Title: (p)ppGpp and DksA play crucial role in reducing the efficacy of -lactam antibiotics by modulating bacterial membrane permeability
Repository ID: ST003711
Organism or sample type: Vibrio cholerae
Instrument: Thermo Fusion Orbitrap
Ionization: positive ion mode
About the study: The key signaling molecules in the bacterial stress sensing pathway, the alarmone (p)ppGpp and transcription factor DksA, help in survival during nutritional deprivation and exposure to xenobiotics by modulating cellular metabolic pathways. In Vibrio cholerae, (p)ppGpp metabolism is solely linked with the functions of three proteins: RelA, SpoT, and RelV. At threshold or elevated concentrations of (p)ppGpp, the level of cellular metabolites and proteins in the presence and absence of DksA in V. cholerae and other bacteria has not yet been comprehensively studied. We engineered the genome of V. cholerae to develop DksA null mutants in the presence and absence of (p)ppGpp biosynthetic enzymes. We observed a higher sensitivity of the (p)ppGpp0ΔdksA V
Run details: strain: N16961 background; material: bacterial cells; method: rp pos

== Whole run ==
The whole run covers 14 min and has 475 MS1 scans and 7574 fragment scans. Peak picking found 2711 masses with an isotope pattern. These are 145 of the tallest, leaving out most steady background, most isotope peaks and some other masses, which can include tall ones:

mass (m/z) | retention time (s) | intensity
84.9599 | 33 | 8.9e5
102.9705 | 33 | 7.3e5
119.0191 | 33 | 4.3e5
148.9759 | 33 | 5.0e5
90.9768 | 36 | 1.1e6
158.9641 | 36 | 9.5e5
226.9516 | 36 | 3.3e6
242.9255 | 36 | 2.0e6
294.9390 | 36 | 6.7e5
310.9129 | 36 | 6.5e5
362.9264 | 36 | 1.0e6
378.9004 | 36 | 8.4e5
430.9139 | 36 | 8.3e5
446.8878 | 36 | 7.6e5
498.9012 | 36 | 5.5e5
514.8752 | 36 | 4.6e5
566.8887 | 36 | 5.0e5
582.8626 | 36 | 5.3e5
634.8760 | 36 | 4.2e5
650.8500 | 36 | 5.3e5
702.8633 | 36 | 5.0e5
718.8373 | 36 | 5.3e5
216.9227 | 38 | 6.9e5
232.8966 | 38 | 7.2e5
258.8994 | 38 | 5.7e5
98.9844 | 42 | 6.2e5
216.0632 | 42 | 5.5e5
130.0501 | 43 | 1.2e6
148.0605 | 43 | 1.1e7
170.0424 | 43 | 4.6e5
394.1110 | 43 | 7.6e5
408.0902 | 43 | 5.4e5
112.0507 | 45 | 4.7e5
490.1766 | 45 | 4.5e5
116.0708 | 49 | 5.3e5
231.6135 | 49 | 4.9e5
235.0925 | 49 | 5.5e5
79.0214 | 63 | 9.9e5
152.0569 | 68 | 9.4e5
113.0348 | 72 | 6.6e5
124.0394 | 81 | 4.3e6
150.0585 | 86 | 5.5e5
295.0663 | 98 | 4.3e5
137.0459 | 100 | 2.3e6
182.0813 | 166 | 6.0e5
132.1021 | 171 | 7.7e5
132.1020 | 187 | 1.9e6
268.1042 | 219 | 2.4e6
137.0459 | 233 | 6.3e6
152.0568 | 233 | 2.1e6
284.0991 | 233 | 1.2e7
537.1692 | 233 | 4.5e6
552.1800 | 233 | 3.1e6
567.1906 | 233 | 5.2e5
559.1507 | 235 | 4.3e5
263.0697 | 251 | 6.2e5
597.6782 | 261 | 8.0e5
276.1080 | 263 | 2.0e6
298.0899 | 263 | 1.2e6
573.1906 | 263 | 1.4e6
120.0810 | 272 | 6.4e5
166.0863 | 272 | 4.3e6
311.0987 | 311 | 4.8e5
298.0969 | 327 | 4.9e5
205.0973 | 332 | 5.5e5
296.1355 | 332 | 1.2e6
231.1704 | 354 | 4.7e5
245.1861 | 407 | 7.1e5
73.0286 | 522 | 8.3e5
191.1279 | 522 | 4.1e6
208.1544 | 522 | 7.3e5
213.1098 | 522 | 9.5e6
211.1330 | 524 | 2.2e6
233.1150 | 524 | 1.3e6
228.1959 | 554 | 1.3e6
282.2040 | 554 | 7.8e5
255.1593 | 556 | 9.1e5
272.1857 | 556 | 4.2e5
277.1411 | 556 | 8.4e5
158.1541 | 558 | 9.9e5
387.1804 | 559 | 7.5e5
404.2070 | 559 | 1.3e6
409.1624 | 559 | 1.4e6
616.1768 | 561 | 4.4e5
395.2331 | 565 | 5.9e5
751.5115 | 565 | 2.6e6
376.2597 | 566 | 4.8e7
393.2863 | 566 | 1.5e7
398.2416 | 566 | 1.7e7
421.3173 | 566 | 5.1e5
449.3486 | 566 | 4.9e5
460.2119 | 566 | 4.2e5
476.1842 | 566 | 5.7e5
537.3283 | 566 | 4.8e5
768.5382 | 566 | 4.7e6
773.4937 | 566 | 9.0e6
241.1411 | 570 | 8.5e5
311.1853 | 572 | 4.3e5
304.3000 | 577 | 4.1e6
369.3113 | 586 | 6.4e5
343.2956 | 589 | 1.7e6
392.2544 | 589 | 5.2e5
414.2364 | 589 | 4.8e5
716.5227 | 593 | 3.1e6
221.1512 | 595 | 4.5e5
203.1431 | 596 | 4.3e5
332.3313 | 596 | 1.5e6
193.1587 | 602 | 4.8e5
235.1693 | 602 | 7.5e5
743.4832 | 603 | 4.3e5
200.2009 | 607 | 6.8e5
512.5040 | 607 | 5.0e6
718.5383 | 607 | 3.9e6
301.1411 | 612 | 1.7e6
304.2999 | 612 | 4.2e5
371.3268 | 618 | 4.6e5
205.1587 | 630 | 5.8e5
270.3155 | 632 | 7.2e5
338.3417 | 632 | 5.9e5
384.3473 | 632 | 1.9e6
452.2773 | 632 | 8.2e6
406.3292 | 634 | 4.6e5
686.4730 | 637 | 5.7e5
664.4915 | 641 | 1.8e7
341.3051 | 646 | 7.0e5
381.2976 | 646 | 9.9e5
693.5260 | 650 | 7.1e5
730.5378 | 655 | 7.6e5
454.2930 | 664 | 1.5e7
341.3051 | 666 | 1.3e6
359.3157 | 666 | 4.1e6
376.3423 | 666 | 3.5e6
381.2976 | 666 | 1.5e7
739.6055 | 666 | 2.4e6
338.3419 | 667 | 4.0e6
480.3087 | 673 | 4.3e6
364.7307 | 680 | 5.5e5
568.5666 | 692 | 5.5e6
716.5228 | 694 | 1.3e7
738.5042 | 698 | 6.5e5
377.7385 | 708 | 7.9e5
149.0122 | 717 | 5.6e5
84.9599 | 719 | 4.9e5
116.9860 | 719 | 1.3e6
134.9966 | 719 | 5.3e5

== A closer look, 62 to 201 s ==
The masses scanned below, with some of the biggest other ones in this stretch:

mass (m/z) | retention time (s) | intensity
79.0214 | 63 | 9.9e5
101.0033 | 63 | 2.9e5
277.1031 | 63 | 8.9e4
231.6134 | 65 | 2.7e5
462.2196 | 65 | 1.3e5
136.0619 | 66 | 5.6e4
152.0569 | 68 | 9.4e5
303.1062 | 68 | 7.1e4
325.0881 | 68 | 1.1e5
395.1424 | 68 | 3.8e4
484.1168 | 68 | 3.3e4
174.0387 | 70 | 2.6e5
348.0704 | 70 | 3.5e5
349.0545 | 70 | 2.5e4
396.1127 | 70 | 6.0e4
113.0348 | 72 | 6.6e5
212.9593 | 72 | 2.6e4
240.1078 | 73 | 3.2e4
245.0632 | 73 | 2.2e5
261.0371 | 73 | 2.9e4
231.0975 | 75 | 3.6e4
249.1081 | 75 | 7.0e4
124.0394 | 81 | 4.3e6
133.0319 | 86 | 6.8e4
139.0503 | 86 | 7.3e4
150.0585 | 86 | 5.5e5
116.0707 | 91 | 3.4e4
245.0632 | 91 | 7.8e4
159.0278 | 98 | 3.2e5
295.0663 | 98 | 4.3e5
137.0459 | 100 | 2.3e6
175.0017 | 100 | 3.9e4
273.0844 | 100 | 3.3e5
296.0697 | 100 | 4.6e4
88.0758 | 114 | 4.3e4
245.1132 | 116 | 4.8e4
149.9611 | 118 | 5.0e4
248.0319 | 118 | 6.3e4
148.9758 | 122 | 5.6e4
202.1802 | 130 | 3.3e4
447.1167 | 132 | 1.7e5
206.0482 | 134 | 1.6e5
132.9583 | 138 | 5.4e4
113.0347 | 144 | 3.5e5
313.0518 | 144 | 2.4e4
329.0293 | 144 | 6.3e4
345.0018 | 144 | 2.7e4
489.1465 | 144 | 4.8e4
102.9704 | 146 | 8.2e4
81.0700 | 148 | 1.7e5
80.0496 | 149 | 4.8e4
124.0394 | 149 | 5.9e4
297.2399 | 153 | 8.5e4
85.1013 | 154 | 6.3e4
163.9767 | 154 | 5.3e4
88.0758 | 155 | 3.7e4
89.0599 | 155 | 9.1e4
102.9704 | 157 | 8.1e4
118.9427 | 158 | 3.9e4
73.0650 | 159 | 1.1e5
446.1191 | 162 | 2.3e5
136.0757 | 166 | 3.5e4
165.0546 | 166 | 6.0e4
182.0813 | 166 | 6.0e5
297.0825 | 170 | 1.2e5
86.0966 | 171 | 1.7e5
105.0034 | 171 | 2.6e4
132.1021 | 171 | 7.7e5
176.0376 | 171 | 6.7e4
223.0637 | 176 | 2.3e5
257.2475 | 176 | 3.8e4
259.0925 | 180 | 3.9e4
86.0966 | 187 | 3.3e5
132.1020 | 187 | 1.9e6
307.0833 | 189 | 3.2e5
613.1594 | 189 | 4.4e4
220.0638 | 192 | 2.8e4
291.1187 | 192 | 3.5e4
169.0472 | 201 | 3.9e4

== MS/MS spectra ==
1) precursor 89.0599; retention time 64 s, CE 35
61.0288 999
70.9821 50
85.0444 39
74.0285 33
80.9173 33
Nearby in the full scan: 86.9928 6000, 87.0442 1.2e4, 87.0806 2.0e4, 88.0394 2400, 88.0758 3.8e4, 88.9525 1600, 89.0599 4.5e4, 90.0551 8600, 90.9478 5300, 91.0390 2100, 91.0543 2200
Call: Composition C4H9O2+; not identified further.
Peaks:
m/z 61.0288 C2H5O2+

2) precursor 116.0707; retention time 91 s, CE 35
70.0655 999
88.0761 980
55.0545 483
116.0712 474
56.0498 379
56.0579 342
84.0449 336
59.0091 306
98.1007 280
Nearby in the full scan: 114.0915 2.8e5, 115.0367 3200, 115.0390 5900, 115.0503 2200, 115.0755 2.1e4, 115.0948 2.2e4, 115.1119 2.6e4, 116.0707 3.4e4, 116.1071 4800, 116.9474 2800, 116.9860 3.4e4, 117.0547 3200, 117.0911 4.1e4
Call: Likely formula C5H9NO2 ([M+H]+, ion C5H10NO2+).
Peaks:
m/z 55.0545 C4H7+
m/z 56.0498 C3H6N+
m/z 70.0655 C4H8N+
m/z 84.0449 C4H6NO+
m/z 88.0761 C4H10NO+
m/z 116.0712 C5H10NO2+ (precursor)

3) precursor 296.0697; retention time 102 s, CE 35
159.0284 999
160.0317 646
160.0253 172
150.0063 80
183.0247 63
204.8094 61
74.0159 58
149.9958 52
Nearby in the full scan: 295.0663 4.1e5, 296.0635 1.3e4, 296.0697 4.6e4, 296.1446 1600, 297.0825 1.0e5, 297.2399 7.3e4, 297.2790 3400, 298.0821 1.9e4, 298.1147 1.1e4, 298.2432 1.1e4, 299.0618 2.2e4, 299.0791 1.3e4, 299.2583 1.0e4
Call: Ion formula probably C10H8N8NaO2+. The selected precursor is its M+1 isotope peak.

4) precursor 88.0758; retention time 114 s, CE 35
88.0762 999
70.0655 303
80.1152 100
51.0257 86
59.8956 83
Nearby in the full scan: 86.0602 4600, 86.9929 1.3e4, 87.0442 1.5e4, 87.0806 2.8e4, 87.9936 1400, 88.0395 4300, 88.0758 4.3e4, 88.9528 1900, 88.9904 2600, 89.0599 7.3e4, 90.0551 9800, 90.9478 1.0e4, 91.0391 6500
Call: Likely formula C4H9NO ([M+H]+, ion C4H10NO+).
Peaks:
m/z 70.0655 C4H8N+
m/z 88.0762 C4H10NO+ (precursor)
Ranked candidates for C4H9NO [M+H]+:
0.33 2-(1-Aziridinyl)ethanol, OCCN1CC1
0.05 (1-methylaziridin-2-yl)methanol, CN1CC1CO
0.05 2-aminobut-3-en-2-ol, C=CC(C)(N)O
0.57 something else

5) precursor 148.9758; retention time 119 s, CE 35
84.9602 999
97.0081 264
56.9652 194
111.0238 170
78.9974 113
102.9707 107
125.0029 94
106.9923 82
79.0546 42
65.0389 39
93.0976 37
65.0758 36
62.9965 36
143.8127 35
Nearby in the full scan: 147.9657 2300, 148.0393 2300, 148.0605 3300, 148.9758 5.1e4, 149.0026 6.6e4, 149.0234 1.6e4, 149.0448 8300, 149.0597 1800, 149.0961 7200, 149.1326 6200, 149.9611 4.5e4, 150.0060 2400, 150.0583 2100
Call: Losses from the precursor: CH2O2 + H2O to 84.9602. The spectrum may be mixed.

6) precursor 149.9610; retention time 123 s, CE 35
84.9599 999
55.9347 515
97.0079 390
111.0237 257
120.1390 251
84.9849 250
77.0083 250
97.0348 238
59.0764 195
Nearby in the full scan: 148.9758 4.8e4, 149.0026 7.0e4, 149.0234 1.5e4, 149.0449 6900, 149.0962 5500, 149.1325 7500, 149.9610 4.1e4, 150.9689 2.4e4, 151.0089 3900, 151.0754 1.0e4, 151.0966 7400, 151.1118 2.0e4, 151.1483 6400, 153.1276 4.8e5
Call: Likely inorganic or metal-containing ion. A better scan would help confirm this.

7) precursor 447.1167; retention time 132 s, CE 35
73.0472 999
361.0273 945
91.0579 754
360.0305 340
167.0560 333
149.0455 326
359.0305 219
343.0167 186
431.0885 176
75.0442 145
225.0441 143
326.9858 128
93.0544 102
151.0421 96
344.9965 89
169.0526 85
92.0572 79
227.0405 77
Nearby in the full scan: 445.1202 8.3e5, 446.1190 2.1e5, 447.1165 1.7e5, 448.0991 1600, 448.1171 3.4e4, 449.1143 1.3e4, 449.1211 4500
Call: Fragments with one fitting formula: 149.0455 C5H9O5+, 75.0442 C3H7O2+.

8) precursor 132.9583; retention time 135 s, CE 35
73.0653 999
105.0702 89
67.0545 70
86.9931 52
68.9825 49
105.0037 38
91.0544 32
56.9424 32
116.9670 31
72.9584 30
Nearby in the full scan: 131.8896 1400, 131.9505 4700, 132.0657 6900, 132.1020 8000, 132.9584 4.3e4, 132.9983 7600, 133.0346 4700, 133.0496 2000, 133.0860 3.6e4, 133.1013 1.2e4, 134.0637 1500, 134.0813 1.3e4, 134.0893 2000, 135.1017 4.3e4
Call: Not annotated. The spectrum may be mixed.

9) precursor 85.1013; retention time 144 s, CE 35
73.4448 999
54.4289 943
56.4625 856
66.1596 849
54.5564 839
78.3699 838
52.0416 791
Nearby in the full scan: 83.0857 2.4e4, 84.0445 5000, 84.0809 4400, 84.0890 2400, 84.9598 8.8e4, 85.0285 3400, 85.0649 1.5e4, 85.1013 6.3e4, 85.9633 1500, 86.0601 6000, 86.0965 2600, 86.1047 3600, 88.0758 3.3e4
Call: Ion formula probably C6H13+. A better scan would help confirm this. Some main peaks are unassigned, so the spectrum may be mixed. The spectrum may be mixed.

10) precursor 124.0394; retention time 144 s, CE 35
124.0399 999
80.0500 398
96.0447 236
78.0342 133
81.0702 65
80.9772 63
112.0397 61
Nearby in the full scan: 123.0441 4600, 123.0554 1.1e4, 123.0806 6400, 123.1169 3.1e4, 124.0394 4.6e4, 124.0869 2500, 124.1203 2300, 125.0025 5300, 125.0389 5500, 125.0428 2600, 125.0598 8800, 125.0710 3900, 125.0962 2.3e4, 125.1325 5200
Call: Likely nicotinic acid, O=C(O)c1cccnc1 (C6H5NO2, [M+H]+). Likely class: Pyridines and derivatives.
Peaks:
m/z 78.0342 C5H4N+
m/z 80.0500 C5H6N+
m/z 96.0447 C5H6NO+
m/z 124.0399 C6H6NO2+ (precursor)
Ranked candidates for C6H5NO2 [M+H]+:
0.74 nicotinic acid, O=C(O)c1cccnc1
0.07 Isonicotinic acid, O=C(O)c1ccncc1
0.03 1,4-dihydrofuro[3,4-b]pyrrol-6-one, O=C1OCc2cc[nH]c21
0.16 something else

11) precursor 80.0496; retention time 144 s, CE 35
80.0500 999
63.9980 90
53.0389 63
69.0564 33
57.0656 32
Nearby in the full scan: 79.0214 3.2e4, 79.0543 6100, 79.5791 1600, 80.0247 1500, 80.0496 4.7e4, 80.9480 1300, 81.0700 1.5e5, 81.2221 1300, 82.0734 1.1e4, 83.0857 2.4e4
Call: Ion formula probably C5H6N+. Possibly formed in the source.

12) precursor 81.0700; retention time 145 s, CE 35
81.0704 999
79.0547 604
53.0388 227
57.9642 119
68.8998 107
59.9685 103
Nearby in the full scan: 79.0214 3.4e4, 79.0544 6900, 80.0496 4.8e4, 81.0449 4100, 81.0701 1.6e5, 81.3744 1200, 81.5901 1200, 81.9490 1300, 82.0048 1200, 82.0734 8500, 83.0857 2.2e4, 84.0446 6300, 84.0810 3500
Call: Composition C6H9+; not identified further.

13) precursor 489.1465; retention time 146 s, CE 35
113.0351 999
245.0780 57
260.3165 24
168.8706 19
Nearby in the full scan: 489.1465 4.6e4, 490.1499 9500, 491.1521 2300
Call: Ion formula probably C18H25N4O12+.
Peaks:
m/z 113.0351 C4H5N2O2+
m/z 245.0780 C9H13N2O6+

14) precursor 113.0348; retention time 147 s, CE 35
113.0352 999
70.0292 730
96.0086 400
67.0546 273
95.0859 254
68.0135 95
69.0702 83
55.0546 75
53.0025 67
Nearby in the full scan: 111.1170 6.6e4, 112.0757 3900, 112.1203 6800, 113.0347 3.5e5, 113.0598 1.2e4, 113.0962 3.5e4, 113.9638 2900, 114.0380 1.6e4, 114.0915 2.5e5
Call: Likely Uracil, O=c1cc[nH]c(=O)[nH]1 or a close isomer (C4H4N2O2, [M+H]+). Likely class: Diazines.
Peaks:
m/z 53.0025 C3HO+
m/z 68.0135 C3H2NO+
m/z 70.0292 C3H4NO+
m/z 96.0086 C4H2NO2+
m/z 113.0352 C4H5N2O2+ (precursor)
Ranked candidates for C4H4N2O2 [M+H]+:
0.39 Uracil, O=c1cc[nH]c(=O)[nH]1
0.61 something else

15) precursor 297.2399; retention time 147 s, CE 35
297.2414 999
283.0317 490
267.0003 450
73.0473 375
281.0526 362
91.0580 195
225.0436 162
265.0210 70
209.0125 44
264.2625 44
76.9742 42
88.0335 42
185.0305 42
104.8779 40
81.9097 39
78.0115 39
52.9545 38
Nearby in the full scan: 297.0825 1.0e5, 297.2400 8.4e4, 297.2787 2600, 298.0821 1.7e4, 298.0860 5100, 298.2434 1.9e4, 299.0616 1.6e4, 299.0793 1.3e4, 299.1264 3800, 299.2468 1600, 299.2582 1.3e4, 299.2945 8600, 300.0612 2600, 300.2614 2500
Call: Composition C16H34NaO3+; not identified further. This ion alone may not settle the call. Some main peaks are unassigned, so the spectrum may be mixed. The spectrum may be mixed.

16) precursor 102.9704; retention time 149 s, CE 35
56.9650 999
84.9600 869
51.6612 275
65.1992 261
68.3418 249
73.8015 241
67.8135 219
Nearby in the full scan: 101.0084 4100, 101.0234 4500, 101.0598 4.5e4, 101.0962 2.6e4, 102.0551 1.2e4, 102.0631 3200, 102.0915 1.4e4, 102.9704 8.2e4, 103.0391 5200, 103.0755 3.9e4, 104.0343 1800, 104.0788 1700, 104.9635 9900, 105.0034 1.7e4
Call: Likely inorganic or metal-containing ion.

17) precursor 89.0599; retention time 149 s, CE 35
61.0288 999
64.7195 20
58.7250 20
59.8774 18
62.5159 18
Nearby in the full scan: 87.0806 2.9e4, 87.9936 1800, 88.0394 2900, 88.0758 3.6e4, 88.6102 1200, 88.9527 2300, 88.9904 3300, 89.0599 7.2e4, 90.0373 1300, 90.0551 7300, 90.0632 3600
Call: Likely Ethyl acetate, CCOC(C)=O (C4H8O2, [M+H]+). A better scan would help confirm this.
Peaks:
m/z 61.0288 C2H5O2+
Ranked candidates for C4H8O2 [M+H]+:
0.76 Ethyl acetate, CCOC(C)=O
0.24 something else

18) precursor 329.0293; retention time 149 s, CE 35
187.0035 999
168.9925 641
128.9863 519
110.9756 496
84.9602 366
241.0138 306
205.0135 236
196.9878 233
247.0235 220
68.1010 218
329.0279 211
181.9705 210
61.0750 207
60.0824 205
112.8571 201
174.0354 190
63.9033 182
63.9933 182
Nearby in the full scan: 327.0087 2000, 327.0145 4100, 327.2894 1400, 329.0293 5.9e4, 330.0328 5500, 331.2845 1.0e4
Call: Probably not a sample metabolite as such: calcium adduct ion, CaC10H13N2O8+. A better scan would help confirm this.

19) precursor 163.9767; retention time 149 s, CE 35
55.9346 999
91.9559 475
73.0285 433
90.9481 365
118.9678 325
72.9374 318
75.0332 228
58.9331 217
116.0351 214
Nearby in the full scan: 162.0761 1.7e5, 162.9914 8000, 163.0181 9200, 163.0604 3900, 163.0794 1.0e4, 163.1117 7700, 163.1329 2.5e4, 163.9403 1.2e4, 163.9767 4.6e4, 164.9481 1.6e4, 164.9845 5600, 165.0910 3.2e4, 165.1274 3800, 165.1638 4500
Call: Likely inorganic or metal-containing ion.

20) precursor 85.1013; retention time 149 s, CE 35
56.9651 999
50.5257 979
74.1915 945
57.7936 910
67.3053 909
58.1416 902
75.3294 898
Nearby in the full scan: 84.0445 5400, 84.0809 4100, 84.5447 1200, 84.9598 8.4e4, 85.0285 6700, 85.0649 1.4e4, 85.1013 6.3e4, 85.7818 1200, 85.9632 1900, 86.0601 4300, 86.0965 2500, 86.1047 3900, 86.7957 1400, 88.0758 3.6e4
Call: Composition C6H13+; not identified further. A better scan would help confirm this. Some main peaks are unassigned, so the spectrum may be mixed. The spectrum may be mixed.

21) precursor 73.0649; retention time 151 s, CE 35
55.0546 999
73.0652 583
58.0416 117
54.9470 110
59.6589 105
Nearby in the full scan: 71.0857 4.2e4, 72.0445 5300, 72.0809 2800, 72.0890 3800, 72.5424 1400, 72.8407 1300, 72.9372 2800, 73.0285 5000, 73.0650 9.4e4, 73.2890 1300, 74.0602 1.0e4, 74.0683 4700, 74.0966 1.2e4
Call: Composition C4H9O+; not identified further.
Peaks:
m/z 55.0546 C4H7+
m/z 73.0652 C4H9O+ (precursor)
Ranked candidates for C4H8O [M+H]+:
0.37 2-methylpropanal, CC(C)C=O
0.11 Butanone, CCC(C)=O
0.08 Butanal, CCCC=O
0.44 something else

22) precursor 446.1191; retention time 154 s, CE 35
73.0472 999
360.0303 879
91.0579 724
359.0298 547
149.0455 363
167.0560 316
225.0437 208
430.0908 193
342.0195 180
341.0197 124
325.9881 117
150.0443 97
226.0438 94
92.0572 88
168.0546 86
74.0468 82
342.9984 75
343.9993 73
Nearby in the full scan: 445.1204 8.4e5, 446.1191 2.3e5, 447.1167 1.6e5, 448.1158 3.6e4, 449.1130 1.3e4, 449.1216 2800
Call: Likely siloxane background ion.

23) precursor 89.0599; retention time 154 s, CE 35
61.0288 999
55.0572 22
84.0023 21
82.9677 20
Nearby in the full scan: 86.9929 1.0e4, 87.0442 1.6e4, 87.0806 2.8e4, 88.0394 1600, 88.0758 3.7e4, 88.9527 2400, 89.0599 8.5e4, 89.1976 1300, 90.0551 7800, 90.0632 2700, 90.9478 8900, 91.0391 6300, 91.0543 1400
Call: Likely formula C4H8O2 ([M+H]+, ion C4H9O2+).
Peaks:
m/z 61.0288 C2H5O2+

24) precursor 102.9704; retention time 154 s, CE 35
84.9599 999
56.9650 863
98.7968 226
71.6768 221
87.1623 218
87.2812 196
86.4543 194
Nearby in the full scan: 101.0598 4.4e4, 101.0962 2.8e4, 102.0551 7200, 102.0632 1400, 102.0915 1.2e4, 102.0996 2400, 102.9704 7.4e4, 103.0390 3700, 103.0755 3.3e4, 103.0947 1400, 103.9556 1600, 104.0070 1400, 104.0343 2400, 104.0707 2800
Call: Likely inorganic or metal-containing ion.

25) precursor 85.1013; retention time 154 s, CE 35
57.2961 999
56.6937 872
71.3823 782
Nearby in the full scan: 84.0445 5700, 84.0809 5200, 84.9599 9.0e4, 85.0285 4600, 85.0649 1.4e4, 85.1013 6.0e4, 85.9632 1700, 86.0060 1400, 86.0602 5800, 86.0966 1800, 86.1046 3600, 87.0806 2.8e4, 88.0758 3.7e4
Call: Ion formula probably C6H13+. A better scan would help confirm this. Some main peaks are unassigned, so the spectrum may be mixed. The spectrum may be mixed.

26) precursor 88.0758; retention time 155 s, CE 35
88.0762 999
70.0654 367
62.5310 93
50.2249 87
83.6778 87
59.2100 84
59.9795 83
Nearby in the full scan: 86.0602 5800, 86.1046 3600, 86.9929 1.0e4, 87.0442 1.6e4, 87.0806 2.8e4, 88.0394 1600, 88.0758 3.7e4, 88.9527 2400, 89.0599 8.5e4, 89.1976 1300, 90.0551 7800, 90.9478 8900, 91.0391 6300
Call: Composition C4H10NO+; not identified further. A better scan would help confirm this.

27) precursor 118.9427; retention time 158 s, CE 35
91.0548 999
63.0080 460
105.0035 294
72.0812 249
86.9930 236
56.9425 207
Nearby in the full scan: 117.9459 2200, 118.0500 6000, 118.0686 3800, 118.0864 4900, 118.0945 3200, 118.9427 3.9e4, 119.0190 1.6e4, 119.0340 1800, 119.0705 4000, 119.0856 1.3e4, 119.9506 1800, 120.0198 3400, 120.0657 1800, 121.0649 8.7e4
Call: Unassigned.

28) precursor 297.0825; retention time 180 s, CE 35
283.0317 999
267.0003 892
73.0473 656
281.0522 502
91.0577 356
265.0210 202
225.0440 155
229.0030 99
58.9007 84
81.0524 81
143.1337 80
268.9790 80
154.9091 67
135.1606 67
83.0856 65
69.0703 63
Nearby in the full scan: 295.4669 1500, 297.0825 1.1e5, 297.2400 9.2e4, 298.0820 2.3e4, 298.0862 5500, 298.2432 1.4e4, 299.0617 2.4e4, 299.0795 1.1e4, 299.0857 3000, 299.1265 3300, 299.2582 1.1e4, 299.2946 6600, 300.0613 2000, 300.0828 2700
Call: Fragments with one fitting formula: 83.0856 C6H11+, 69.0703 C5H9+.

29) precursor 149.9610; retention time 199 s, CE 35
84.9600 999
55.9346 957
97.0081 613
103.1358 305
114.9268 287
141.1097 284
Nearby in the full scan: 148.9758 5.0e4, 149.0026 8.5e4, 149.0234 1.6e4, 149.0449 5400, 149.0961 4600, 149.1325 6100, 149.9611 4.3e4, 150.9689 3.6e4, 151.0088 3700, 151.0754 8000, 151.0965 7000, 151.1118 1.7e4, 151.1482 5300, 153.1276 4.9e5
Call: Likely inorganic or metal-containing ion.

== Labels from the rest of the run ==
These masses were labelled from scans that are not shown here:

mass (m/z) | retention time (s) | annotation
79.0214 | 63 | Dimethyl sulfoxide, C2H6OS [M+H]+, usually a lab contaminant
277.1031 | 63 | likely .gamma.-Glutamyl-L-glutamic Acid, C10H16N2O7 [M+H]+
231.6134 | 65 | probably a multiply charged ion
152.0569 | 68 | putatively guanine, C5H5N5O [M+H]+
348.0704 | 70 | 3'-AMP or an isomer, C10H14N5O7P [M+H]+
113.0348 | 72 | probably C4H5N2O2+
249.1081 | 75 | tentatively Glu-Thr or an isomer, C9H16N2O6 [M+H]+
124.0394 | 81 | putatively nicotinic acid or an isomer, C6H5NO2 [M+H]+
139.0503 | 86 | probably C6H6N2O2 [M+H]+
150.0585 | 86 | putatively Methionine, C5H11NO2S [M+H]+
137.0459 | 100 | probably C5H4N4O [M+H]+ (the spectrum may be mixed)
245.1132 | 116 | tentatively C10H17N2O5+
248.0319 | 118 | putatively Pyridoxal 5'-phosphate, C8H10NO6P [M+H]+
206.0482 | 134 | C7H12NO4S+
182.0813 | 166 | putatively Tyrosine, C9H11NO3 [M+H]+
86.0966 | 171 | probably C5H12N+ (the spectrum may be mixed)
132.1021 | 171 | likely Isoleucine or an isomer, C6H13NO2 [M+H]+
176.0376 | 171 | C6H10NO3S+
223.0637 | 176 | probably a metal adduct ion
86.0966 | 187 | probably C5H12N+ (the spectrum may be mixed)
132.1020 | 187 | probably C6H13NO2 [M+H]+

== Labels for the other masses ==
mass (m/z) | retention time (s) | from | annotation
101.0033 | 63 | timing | probably [M+Na]+ of the molecule that gives 79.0214 (Dimethyl sulfoxide), usually a lab contaminant
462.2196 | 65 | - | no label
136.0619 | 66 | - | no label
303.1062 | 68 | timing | probably [2M+H]+ of the molecule that gives 152.0569 (putatively guanine)
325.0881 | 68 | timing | probably [2M+Na]+ of the molecule that gives 152.0569 (putatively guanine)
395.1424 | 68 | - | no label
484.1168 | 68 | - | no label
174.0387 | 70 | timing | probably [M+Na]+ of the molecule that gives 152.0569 (putatively guanine)
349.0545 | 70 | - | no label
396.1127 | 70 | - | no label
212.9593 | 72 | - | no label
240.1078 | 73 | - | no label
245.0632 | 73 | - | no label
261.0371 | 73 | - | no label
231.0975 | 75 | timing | probably [M+H-H2O]+ of the molecule that gives 249.1081 (tentatively Glu-Thr or an isomer)
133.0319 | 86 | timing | probably [M+H-NH3]+ of the molecule that gives 150.0585 (putatively Methionine)
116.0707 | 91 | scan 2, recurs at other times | probably C5H9NO2 [M+H]+ (perhaps background, or a peak's tail)
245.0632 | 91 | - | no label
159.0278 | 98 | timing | probably [M+Na]+ of the molecule that gives 137.0459 (C5H4N4O)
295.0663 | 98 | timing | probably [2M+Na]+ of the molecule that gives 137.0459 (C5H4N4O)
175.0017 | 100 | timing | probably [M+K]+ of the molecule that gives 137.0459 (C5H4N4O)
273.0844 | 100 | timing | probably [2M+H]+ of the molecule that gives 137.0459 (C5H4N4O)
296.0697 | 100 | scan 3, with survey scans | probably an isotope peak of 295.0663
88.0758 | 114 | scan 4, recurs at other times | probably C4H9NO [M+H]+ (perhaps background, or a peak's tail)
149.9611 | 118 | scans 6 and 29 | probably an inorganic or metal-containing ion
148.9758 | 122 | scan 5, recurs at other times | no label (perhaps background, or a peak's tail)
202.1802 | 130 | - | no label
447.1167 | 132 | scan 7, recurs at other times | no label (perhaps background, or a peak's tail)
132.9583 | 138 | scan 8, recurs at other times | no label (perhaps background, or a peak's tail)
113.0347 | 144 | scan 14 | likely Uracil or an isomer, C4H4N2O2 [M+H]+
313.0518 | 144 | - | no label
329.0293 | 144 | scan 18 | probably a calcium adduct ion
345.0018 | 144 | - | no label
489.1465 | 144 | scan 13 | tentatively C18H25N4O12+
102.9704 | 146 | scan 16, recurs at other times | probably an inorganic or metal-containing ion (perhaps background, or a peak's tail)
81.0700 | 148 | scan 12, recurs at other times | probably C6H9+ (perhaps background, or a peak's tail)
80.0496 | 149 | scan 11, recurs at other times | tentatively C5H6N+ (perhaps background, or a peak's tail)
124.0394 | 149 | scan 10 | likely nicotinic acid, C6H5NO2 [M+H]+
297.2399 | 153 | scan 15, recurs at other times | probably C16H34NaO3+ (the spectrum may be mixed) (perhaps background, or a peak's tail)
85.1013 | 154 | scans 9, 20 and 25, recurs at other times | tentatively C6H13+ (the spectrum may be mixed) (perhaps background, or a peak's tail)
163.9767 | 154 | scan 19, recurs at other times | probably an inorganic or metal-containing ion (perhaps background, or a peak's tail)
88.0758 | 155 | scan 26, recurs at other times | probably C4H10NO+ (perhaps background, or a peak's tail)
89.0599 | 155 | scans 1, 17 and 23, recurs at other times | likely Ethyl acetate, C4H8O2 [M+H]+, usually a lab contaminant (perhaps background, or a peak's tail)
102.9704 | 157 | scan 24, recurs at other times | probably an inorganic or metal-containing ion (perhaps background, or a peak's tail)
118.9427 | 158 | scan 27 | no label
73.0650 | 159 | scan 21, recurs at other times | C4H9O+ (perhaps background, or a peak's tail)
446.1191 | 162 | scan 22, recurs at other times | probably a siloxane background ion (perhaps background, or a peak's tail)
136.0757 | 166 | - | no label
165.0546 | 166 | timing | probably [M+H-NH3]+ of the molecule that gives 182.0813 (putatively Tyrosine)
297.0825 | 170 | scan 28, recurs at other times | no label (perhaps background, or a peak's tail)
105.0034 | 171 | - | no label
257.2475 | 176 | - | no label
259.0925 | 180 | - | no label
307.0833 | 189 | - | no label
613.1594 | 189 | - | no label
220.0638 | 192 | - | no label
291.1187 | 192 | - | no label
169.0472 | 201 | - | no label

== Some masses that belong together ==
- At 63 s, 2 masses probably come from one molecule, Dimethyl sulfoxide (C2H6OS), usually a lab contaminant: 79.0214 [M+H]+ and 101.0033 [M+Na]+.
- At 68 s, 4 masses probably come from one molecule, putatively guanine (C5H5N5O): 152.0569 [M+H]+, 174.0387 [M+Na]+, 303.1062 [2M+H]+ and 325.0881 [2M+Na]+.
- At 75 s, 2 masses probably come from one molecule, tentatively Glu-Thr or an isomer (C9H16N2O6): 249.1081 [M+H]+ and 231.0975 [M+H-H2O]+.
- At 86 s, 2 masses probably come from one molecule, putatively Methionine (C5H11NO2S): 150.0585 [M+H]+ and 133.0319 [M+H-NH3]+.
- At 100 s, 5 masses probably come from one molecule, C5H4N4O: 137.0459 [M+H]+, 159.0278 [M+Na]+, 175.0017 [M+K]+, 273.0844 [2M+H]+ and 295.0663 [2M+Na]+.
- At 166 s, 2 masses probably come from one molecule, putatively Tyrosine (C9H11NO3): 182.0813 [M+H]+ and 165.0546 [M+H-NH3]+.